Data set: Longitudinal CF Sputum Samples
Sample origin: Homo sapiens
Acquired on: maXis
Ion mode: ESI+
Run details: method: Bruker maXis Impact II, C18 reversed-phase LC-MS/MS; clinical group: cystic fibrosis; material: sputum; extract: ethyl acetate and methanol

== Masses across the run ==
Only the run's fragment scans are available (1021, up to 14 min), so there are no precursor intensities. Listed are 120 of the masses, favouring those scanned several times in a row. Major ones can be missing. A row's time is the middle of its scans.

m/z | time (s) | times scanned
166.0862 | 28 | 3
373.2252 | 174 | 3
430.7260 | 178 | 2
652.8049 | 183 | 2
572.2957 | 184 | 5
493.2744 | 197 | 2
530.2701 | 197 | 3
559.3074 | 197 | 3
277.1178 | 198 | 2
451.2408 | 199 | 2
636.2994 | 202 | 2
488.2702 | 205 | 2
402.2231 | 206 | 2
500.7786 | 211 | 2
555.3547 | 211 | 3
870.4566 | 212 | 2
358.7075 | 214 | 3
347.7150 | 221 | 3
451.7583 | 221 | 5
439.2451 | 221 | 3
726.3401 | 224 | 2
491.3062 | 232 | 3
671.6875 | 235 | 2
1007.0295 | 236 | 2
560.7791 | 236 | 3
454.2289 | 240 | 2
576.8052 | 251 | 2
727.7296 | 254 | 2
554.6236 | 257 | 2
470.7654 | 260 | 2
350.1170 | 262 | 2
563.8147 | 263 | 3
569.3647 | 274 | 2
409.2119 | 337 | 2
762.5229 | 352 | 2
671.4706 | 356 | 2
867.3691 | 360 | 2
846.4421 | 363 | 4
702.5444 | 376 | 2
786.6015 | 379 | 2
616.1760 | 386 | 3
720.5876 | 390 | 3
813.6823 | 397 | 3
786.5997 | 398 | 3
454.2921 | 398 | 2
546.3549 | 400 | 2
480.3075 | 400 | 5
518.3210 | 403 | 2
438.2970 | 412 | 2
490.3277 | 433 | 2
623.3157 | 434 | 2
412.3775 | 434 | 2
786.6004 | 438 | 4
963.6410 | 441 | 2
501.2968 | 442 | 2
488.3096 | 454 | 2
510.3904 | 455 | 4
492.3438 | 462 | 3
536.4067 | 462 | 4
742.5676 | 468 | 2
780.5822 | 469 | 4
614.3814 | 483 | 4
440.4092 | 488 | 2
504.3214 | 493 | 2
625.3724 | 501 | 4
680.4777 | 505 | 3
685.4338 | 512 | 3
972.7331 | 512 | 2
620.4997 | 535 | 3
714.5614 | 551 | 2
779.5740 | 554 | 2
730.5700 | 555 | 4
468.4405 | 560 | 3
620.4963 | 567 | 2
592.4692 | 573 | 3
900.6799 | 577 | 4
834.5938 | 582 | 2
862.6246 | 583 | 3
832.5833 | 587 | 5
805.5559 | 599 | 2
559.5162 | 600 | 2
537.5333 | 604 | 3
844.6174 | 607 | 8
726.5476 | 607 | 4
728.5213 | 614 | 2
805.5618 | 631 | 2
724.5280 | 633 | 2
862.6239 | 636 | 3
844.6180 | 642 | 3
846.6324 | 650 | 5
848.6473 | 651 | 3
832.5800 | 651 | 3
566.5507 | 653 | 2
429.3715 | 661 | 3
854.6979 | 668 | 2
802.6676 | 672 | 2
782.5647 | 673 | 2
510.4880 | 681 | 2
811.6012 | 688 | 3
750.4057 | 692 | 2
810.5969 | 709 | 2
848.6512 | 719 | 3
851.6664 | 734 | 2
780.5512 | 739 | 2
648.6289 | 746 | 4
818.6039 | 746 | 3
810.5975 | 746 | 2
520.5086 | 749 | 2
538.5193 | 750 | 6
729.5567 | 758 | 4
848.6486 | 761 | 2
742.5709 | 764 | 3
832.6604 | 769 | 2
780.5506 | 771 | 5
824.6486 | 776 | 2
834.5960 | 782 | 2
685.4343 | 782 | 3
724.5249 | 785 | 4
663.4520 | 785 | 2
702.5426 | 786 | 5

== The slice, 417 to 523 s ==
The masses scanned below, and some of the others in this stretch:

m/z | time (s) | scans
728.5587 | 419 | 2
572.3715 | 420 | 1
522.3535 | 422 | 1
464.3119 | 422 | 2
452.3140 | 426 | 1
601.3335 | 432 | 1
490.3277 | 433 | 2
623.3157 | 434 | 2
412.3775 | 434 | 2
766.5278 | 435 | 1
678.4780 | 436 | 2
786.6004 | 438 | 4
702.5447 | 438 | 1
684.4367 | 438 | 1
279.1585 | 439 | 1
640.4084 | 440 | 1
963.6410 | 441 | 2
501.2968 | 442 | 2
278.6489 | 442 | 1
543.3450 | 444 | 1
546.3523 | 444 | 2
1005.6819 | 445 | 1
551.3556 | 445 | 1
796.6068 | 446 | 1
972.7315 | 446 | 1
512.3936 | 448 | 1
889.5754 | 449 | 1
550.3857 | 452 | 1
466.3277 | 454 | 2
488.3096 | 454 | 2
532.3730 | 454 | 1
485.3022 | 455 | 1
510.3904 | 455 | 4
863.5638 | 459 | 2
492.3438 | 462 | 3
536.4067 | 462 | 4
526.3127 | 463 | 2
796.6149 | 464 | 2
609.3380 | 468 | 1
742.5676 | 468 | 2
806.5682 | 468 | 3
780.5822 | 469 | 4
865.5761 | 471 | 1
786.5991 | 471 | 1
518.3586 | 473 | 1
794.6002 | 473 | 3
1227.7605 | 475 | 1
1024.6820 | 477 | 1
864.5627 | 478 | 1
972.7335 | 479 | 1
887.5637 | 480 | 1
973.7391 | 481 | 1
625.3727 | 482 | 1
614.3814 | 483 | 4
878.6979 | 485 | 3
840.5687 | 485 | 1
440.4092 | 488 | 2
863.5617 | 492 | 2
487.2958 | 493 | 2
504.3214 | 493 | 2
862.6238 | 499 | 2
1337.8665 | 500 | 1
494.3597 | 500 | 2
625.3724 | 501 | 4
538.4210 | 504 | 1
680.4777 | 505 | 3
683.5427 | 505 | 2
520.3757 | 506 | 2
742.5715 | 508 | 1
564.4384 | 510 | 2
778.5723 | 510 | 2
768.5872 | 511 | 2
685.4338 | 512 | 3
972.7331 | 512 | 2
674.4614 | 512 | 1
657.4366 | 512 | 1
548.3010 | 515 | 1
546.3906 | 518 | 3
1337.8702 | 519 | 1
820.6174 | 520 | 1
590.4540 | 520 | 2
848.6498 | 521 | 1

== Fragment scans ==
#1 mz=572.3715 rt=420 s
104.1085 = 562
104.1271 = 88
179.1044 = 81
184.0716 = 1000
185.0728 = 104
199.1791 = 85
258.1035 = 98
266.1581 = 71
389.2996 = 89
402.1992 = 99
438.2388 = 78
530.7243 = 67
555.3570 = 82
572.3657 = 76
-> Composition C30H55NO7P+; not identified further.

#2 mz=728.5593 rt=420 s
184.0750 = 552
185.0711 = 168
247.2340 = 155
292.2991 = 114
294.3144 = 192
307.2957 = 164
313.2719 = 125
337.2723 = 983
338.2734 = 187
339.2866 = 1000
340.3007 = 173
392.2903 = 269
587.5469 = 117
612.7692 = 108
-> Composition C41H79NO7P+; not identified further.
Assigned peaks:
  m/z 292.2991 C20H38N+
  m/z 294.3144 C20H40N+
  m/z 313.2719 C19H37O3+
  m/z 337.2723 C21H37O3+
  m/z 340.3007 C24H38N+
  m/z 392.2903 C20H43NO4P+

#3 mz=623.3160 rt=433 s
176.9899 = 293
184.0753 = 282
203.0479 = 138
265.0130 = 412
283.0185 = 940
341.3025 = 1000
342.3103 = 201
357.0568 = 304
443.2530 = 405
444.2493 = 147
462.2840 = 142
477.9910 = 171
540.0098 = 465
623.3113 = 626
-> Probably LPI 18:0, C27H53O12P, as [M+Na]+.
Assigned peaks:
  m/z 283.0185 C6H13NaO9P+
  m/z 341.3025 C21H41O3+
  m/z 443.2530 C21H41NaO6P+
  m/z 623.3113 C27H53NaO12P+ precursor

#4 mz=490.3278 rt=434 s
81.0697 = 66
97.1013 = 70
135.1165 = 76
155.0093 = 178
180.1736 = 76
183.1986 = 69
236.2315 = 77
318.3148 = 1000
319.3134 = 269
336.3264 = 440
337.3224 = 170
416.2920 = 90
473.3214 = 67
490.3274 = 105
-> Probably LPE O-20:3, C25H48NO6P, as [M+H]+.
Assigned peaks:
  m/z 81.0697 C6H9+
  m/z 97.1013 C7H13+
  m/z 135.1165 C10H15+
  m/z 155.0093 C3H8O5P+
  m/z 180.1736 C12H22N+
  m/z 318.3148 C22H40N+
  m/z 336.3264 C22H42NO+
  m/z 416.2920 C22H43NO4P+ (loss of C3H6O2)
  m/z 490.3274 C25H49NO6P+ precursor

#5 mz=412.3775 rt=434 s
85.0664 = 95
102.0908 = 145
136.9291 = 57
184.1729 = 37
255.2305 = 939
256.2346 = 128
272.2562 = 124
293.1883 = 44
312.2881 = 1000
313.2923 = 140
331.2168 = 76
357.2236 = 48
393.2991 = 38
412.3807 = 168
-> Ion C25H50NO3+, likely [M+H]+ of C25H49NO3; structure open. This scan alone may not settle the call.
Possible structures for C25H49NO3 [M+H]+ (probability):
  CCCCCCCCCCCCCC(=O)OCCN1C(C)(C)CC(O)CC1(C)C (in silico) (18%)
  something else (82%)
Assigned peaks:
  m/z 102.0908 C5H12NO+
  m/z 255.2305 C16H31O2+
  m/z 312.2881 C19H38NO2+
  m/z 412.3807 C25H50NO3+ precursor

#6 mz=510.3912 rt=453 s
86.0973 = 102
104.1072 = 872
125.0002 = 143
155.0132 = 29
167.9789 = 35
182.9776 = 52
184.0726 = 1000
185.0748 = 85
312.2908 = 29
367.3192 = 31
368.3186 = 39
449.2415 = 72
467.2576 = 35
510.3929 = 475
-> Probably LPC O-18:0, C26H56NO6P, as [M+H]+.
Assigned peaks:
  m/z 104.1072 C5H14NO+
  m/z 125.0002 C2H6O4P+
  m/z 510.3929 C26H57NO6P+ precursor

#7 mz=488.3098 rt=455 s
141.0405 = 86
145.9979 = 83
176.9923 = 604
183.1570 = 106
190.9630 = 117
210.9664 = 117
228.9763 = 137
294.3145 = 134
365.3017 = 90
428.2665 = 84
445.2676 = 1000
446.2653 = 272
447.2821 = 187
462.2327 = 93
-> Tentatively the lipid LPE O-18:1 (C23H48NO6P, [M+Na]+).
Assigned peaks:
  m/z 145.9979 C2H6NNaO3P+
  m/z 176.9923 C3H7NaO5P+
  m/z 294.3145 C20H40N+
  m/z 365.3017 C21H42NaO3+
  m/z 445.2676 C21H43NaO6P+ (loss of C2H5N)
  m/z 446.2653 C20H42NNaO6P+ (loss of C3H6)
  m/z 447.2821 C21H45NaO6P+ (loss of C2H3N)

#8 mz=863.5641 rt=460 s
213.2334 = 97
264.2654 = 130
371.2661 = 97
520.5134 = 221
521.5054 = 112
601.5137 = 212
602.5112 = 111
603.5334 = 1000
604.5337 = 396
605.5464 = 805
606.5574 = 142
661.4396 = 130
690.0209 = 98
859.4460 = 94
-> Ion C45H84O13P+, likely [M+H]+ of C45H83O13P; structure open.
Assigned peaks:
  m/z 521.5054 C38H65+
  m/z 603.5334 C39H71O4+
  m/z 605.5464 C39H73O4+
  m/z 661.4396 C35H66O9P+

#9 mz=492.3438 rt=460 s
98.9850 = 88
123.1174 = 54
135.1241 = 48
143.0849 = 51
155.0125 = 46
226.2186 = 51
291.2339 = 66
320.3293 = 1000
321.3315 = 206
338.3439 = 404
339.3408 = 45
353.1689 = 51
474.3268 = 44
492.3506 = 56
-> Tentatively the lipid LPE O-20:2 (C25H50NO6P, [M+H]+). This scan alone may not settle the call.
Assigned peaks:
  m/z 123.1174 C9H15+
  m/z 143.0849 C11H11+
  m/z 320.3293 C22H42N+

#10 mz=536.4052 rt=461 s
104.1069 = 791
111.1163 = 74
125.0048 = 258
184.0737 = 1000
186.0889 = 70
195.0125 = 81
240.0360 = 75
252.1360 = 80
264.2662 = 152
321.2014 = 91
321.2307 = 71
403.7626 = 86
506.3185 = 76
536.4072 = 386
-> Ion C28H59NO6P+, likely [M+H]+ of C28H58NO6P; structure open.
Assigned peaks:
  m/z 104.1069 C5H14NO+
  m/z 111.1163 C8H15+
  m/z 186.0889 C5H17NO4P+
  m/z 252.1360 C10H23NO4P+
  m/z 536.4072 C28H59NO6P+ precursor

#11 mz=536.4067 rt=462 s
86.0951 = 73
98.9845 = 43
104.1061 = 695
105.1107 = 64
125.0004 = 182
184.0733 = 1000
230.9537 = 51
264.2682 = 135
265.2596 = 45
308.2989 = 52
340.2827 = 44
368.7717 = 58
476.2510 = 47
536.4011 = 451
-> Tentatively the lipid LPC O-20:1 (C28H58NO6P, [M+H]+).
Assigned peaks:
  m/z 98.9845 H4O4P+
  m/z 104.1061 C5H14NO+
  m/z 125.0004 C2H6O4P+
  m/z 264.2682 C18H34N+
  m/z 340.2827 C20H38NO3+
  m/z 536.4011 C28H59NO6P+ precursor

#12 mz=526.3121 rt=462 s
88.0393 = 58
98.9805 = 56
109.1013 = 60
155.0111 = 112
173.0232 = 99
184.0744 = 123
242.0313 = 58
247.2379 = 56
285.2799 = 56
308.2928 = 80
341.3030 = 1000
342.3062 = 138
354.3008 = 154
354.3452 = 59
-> Tentatively the lipid LPS 18:0 (C24H48NO9P, [M+H]+).
Assigned peaks:
  m/z 88.0393 C3H6NO2+
  m/z 109.1013 C8H13+
  m/z 285.2799 C18H37O2+
  m/z 308.2928 C20H38NO+
  m/z 341.3030 C21H41O3+
  m/z 354.3008 C21H40NO3+

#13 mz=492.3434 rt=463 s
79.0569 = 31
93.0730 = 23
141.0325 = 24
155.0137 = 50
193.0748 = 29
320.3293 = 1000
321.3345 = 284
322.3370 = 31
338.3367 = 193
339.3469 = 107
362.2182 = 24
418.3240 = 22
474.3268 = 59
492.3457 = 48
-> Tentative composition C25H51NO6P+. This scan alone may not settle the call.
Assigned peaks:
  m/z 320.3293 C22H42N+
  m/z 492.3457 C25H51NO6P+ precursor

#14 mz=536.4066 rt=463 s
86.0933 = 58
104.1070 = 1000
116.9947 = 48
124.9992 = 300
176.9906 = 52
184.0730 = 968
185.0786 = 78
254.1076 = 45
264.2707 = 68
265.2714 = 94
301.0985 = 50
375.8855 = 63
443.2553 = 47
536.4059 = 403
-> Tentatively the lipid LPC O-20:1 (C28H58NO6P, [M+H]+).
Assigned peaks:
  m/z 104.1070 C5H14NO+
  m/z 124.9992 C2H6O4P+
  m/z 536.4059 C28H59NO6P+ precursor

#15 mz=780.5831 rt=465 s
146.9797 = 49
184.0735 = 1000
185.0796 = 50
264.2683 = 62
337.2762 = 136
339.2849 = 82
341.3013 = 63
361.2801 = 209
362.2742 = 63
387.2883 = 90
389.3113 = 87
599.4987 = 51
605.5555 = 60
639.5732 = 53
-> Tentative composition C45H83NO7P+.
Assigned peaks:
  m/z 264.2683 C18H34N+
  m/z 337.2762 C24H35N+•
  m/z 387.2883 C25H39O3+
  m/z 599.4987 C39H67O4+
  m/z 639.5732 C43H75O3+

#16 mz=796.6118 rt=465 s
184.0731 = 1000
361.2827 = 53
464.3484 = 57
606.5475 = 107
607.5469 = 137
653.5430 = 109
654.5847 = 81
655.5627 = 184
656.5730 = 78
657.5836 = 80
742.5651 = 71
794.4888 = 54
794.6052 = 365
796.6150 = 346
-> Tentative composition C44H88NNaO7P+. This ion alone may not settle the call.
Assigned peaks:
  m/z 464.3484 C24H51NO5P+
  m/z 607.5469 C42H71O2+
  m/z 657.5836 C43H77O4+
  m/z 796.6150 C44H88NNaO7P+ precursor

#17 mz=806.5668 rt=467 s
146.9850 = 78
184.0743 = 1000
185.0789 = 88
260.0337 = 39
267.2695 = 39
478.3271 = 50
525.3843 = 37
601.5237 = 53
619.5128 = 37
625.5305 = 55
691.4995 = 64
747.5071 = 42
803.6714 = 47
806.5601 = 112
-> Probably PC 38:6, C46H80NO8P, as [M+H]+.
Assigned peaks:
  m/z 478.3271 C24H49NO6P+
  m/z 806.5601 C46H81NO8P+ precursor

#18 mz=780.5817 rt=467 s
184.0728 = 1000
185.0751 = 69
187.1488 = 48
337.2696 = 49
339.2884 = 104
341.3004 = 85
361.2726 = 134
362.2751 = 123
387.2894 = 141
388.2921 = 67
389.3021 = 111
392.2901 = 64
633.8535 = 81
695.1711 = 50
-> Tentative composition C45H81NO7P+.

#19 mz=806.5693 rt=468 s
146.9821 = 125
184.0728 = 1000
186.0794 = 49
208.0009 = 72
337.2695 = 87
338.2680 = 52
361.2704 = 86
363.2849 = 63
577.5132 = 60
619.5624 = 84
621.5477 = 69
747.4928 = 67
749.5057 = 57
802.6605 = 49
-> Probably PC 38:6, C46H80NO8P, as [M+H]+.
Assigned peaks:
  m/z 208.0009 C5H7NO6P+
  m/z 338.2680 C20H36NO3+
  m/z 619.5624 C40H75O4+
  m/z 747.4928 C43H72O8P+ (loss of C3H9N)
  m/z 749.5057 C43H74O8P+ (loss of C3H7N)

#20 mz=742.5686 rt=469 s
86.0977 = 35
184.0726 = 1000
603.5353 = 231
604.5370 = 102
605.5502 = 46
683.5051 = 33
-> Tentative composition C42H81NO7P+. This scan alone may not settle the call.
Assigned peaks:
  m/z 603.5353 C39H71O4+
  m/z 605.5502 C39H73O4+

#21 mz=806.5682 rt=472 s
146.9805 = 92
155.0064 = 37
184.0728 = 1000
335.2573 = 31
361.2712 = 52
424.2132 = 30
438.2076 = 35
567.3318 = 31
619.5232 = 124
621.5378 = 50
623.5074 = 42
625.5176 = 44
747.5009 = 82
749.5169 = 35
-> Ion C46H81NO8P+, likely [M+H]+ of C46H80NO8P; structure open.
Assigned peaks:
  m/z 361.2712 C23H37O3+
  m/z 621.5378 C39H74O3P+

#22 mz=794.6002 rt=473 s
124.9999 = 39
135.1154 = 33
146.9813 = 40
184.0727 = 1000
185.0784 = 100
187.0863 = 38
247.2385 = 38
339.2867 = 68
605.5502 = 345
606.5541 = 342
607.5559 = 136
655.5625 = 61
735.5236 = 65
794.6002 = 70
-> Tentative composition C46H85NO7P+. This scan alone may not settle the call.
Assigned peaks:
  m/z 339.2867 C21H39O3+
  m/z 605.5502 C39H73O4+
  m/z 606.5541 C35H77NO4P+
  m/z 655.5625 C43H75O4+
  m/z 794.6002 C46H85NO7P+ precursor

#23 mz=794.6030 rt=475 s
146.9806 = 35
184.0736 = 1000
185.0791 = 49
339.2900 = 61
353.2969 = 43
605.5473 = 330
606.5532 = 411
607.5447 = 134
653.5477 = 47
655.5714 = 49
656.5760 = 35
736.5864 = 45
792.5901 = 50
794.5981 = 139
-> Tentative composition C44H86NNaO7P+. This ion alone may not settle the call.
Assigned peaks:
  m/z 339.2900 C21H39O3+
  m/z 655.5714 C38H81NaO4P+
  m/z 794.5981 C44H86NNaO7P+ precursor

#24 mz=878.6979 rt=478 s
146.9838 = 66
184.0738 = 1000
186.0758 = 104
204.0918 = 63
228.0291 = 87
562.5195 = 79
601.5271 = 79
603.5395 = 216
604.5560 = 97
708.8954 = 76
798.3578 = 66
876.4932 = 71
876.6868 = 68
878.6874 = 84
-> Probably PC O-44:5, C52H96NO7P, as [M+H]+.
Assigned peaks:
  m/z 146.9838 C4H4O4P+
  m/z 562.5195 C36H68NO3+

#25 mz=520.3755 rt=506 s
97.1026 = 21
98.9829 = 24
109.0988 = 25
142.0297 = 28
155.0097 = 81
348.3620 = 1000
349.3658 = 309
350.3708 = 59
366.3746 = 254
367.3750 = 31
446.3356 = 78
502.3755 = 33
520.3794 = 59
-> Tentative composition C27H55NO6P+. This ion alone may not settle the call.
Assigned peaks:
  m/z 155.0097 C3H8O5P+
  m/z 348.3620 C24H46N+
  m/z 520.3794 C27H55NO6P+ precursor

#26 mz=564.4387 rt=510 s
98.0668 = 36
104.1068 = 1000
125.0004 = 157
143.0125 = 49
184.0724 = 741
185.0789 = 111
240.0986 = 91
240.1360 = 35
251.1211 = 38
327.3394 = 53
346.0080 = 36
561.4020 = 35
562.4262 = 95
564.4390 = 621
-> Tentatively the lipid LPC O-22:1 (C30H62NO6P, [M+H]+).
Assigned peaks:
  m/z 104.1068 C5H14NO+
  m/z 125.0004 C2H6O4P+
  m/z 240.0986 C8H19NO5P+
  m/z 564.4390 C30H63NO6P+ precursor

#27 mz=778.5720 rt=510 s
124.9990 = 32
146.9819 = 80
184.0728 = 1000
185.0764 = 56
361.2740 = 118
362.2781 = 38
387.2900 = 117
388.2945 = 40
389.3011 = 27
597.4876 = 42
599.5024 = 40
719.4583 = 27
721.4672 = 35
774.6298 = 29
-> Ion C45H81NO7P+, likely [M+H]+ of C45H80NO7P; structure open.
Assigned peaks:
  m/z 361.2740 C23H37O3+
  m/z 387.2900 C25H39O3+
  m/z 599.5024 C39H67O4+

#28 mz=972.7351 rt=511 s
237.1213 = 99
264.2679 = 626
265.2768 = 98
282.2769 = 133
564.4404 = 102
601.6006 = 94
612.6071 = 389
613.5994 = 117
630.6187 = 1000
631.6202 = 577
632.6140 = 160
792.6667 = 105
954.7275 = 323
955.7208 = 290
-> Ion C54H102NO13+, likely [M+H]+ of C54H101NO13; structure open.
Assigned peaks:
  m/z 264.2679 C18H34N+
  m/z 282.2769 C18H36NO+
  m/z 564.4404 C34H60O6+•
  m/z 612.6071 C42H78NO+
  m/z 630.6187 C42H80NO2+
  m/z 954.7275 C54H100NO12+ (loss of H2O)

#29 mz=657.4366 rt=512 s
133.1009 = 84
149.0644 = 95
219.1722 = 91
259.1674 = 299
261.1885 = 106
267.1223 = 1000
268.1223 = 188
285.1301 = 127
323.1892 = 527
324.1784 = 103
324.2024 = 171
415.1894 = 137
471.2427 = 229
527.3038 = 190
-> Tentative composition C39H61O8+. This scan alone may not settle the call.

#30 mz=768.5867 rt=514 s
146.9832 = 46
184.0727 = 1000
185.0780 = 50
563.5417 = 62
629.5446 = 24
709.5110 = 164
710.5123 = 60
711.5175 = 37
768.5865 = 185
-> Tentative composition C44H83NO7P+. This scan alone may not settle the call.
Assigned peaks:
  m/z 146.9832 C4H4O4P+
  m/z 768.5865 C44H83NO7P+ precursor

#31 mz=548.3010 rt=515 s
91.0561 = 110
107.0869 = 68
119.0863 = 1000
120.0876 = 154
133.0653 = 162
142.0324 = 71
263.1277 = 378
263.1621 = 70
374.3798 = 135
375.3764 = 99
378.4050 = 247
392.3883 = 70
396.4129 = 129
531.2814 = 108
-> Tentative composition C34H38N5O2+.

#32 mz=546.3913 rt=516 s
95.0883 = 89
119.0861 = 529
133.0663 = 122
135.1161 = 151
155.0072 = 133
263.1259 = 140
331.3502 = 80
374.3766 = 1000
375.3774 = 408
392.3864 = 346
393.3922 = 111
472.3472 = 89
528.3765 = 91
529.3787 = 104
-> Low-mass fragments fit 135.1161 C10H15+, 119.0861 C9H11+. Formula: undetermined. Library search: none.

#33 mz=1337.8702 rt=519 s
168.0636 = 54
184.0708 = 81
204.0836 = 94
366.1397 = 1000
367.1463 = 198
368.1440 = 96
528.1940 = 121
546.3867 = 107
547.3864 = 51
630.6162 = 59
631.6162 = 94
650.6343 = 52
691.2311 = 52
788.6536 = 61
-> Tentative composition C68H125N2O23+. This scan alone may not settle the call.
Possible structures for C68H124N2O23 [M+H]+ (probability):
  Gb4Cer d18:1/24:1, CCCCCCCCC=CCCCCCCCCCCCCCC(=O)NC(COC1OC(CO)C(OC2OC(CO)C(OC3OC(CO)C(O)C(OC4OC(CO)C(O)C(O)C4NC(C)=O)C3O)C(O)C2O)C(O)C1O)C(O)C=CCCCCCCCCCCCCC (9%)
  GA1 d18:1/24:1, CCCCCCCCC=CCCCCCCCCCCCCCC(=O)NC(COC1OC(CO)C(OC2OC(CO)C(OC3OC(CO)C(O)C(OC4OC(CO)C(O)C(O)C4O)C3NC(C)=O)C(O)C2O)C(O)C1O)C(O)C=CCCCCCCCCCCCCC (8%)
  GA1 d20:0/22:2, CCCCCC=CCC=CCCCCCCCCCCCC(=O)NC(COC1OC(CO)C(OC2OC(CO)C(OC3OC(CO)C(O)C(OC4OC(CO)C(O)C(O)C4O)C3NC(C)=O)C(O)C2O)C(O)C1O)C(O)CCCCCCCCCCCCCCCCC (6%)
  iGb4Cer d18:1/24:1, CCCCCCCCC=CCCCCCCCCCCCCCC(=O)NC(COC1OC(CO)C(OC2OC(CO)C(O)C(OC3OC(CO)C(O)C(OC4OC(CO)C(O)C(O)C4NC(C)=O)C3O)C2O)C(O)C1O)C(O)C=CCCCCCCCCCCCCC (4%)
  CCCCCCCCC=CCCCCCCCCCCCCCC(=O)NC(COC1OC(CO)C(OC2OC(CO)C(O)C(OC3OC(CO)C(OC4OC(CO)C(O)C(O)C4O)C(O)C3NC(C)=O)C2O)C(O)C1O)C(O)C=CCCCCCCCCCCCCC (4%)
  something else (69%)
Assigned peaks:
  m/z 366.1397 C14H24NO10+
  m/z 367.1463 C29H19+

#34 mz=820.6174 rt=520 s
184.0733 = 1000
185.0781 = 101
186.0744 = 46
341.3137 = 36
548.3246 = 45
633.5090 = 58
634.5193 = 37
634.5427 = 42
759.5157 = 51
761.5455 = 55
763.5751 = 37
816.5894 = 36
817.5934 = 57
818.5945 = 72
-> Probably PC O-40:6, C48H86NO7P, as [M+H]+. This scan alone may not settle the call.
Assigned peaks:
  m/z 761.5455 C45H78O7P+ (loss of C3H9N)

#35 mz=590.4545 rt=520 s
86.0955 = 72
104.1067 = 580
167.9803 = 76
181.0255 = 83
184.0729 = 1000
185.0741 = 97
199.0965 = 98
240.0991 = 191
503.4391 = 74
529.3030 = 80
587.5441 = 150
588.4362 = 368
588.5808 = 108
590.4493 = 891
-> Tentatively the lipid LPC O-24:2 (C32H64NO6P, [M+H]+).
Assigned peaks:
  m/z 86.0955 C5H12N+
  m/z 104.1067 C5H14NO+
  m/z 181.0255 C5H10O5P+
  m/z 240.0991 C8H19NO5P+
  m/z 590.4493 C32H65NO6P+ precursor

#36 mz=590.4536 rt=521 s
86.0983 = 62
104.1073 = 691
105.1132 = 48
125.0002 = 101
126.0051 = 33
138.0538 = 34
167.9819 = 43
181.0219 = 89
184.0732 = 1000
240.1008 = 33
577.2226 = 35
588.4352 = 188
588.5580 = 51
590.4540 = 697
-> Tentatively the lipid LPC O-24:2 (C32H64NO6P, [M+H]+).
Assigned peaks:
  m/z 104.1073 C5H14NO+
  m/z 125.0002 C2H6O4P+
  m/z 590.4540 C32H65NO6P+ precursor

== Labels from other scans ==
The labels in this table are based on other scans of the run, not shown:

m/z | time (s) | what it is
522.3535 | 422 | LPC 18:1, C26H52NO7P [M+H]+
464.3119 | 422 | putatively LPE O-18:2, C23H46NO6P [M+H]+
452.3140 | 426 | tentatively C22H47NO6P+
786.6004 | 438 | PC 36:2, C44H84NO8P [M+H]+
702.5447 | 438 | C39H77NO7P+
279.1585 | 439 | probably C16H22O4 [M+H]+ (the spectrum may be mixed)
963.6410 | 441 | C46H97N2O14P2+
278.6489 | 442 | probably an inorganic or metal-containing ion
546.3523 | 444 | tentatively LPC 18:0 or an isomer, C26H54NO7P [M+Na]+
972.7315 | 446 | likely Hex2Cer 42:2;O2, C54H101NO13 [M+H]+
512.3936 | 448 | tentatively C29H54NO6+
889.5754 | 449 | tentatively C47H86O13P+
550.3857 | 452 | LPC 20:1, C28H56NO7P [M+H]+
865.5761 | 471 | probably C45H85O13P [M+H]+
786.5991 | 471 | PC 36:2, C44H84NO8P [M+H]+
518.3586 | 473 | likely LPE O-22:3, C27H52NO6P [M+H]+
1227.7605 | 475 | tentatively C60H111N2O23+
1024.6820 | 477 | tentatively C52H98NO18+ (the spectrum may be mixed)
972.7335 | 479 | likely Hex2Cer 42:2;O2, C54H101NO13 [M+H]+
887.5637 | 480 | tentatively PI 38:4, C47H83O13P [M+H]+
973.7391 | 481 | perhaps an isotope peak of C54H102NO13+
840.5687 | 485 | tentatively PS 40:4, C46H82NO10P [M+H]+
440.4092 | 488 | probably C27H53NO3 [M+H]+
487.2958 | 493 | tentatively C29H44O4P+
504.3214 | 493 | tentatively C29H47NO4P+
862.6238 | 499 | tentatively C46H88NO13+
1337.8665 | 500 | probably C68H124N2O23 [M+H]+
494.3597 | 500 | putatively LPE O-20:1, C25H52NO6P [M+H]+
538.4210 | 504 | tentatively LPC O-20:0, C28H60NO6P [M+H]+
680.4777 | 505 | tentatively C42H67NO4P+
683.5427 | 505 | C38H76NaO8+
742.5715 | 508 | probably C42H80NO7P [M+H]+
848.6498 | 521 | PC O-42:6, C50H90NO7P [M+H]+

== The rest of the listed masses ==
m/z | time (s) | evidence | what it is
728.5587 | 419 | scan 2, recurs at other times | C41H79NO7P+ (perhaps background, or a peak's tail)
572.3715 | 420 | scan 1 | C30H55NO7P+
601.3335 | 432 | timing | probably [M+H]+ of the molecule that gives 623.3157 (likely LPI 18:0)
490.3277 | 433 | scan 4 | likely LPE O-20:3, C25H48NO6P [M+H]+
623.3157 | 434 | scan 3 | likely LPI 18:0, C27H53O12P [M+Na]+
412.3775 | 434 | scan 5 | probably C25H49NO3 [M+H]+
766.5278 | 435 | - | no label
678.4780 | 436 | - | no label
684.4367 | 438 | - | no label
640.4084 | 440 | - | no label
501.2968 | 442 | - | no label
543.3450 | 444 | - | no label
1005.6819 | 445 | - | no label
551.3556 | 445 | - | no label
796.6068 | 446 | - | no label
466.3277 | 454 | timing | probably [M+H]+ of the molecule that gives 488.3096 (tentatively LPE O-18:1)
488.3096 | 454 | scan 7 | tentatively LPE O-18:1, C23H48NO6P [M+Na]+
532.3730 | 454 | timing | probably [M+Na]+ of the molecule that gives 510.3904 (likely LPC O-18:0)
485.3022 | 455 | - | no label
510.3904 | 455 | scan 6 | likely LPC O-18:0, C26H56NO6P [M+H]+
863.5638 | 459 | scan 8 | probably C45H83O13P [M+H]+
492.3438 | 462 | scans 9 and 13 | tentatively LPE O-20:2, C25H50NO6P [M+H]+
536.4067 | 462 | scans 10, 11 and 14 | tentatively LPC O-20:1, C28H58NO6P [M+H]+
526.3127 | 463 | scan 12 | tentatively LPS 18:0, C24H48NO9P [M+H]+
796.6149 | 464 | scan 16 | tentatively C44H88NNaO7P+
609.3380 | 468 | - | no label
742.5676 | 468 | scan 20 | tentatively C42H81NO7P+
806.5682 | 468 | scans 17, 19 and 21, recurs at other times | likely PC 38:6, C46H80NO8P [M+H]+ (perhaps background, or a peak's tail)
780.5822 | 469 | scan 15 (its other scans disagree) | tentatively C45H83NO7P+
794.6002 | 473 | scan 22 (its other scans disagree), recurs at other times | tentatively C46H85NO7P+ (perhaps background, or a peak's tail)
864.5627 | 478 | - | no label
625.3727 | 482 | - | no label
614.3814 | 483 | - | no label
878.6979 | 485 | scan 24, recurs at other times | likely PC O-44:5, C52H96NO7P [M+H]+ (perhaps background, or a peak's tail)
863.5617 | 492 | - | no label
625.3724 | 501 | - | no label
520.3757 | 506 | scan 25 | tentatively C27H55NO6P+
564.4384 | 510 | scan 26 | tentatively LPC O-22:1, C30H62NO6P [M+H]+
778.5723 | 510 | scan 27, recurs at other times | probably C45H80NO7P [M+H]+ (perhaps background, or a peak's tail)
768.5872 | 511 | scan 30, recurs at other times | tentatively C44H83NO7P+ (perhaps background, or a peak's tail)
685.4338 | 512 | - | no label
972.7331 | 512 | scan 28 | probably C54H101NO13 [M+H]+
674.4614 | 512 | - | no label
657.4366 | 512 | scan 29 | tentatively C39H61O8+
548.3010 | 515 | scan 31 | tentatively C34H38N5O2+
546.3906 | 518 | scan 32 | no label
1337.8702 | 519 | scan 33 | tentatively C68H125N2O23+
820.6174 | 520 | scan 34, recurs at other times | likely PC O-40:6, C48H86NO7P [M+H]+ (perhaps background, or a peak's tail)
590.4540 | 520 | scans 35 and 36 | tentatively LPC O-24:2, C32H64NO6P [M+H]+

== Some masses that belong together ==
- At 434 s, 2 masses probably come from one molecule, likely LPI 18:0 (C27H53O12P): 623.3157 [M+Na]+ and 601.3335 [M+H]+.
- At 454 s, 2 masses probably come from one molecule, tentatively LPE O-18:1 (C23H48NO6P): 488.3096 [M+Na]+ and 466.3277 [M+H]+.
- At 455 s, 2 masses probably come from one molecule, likely LPC O-18:0 (C26H56NO6P): 510.3904 [M+H]+ and 532.3730 [M+Na]+.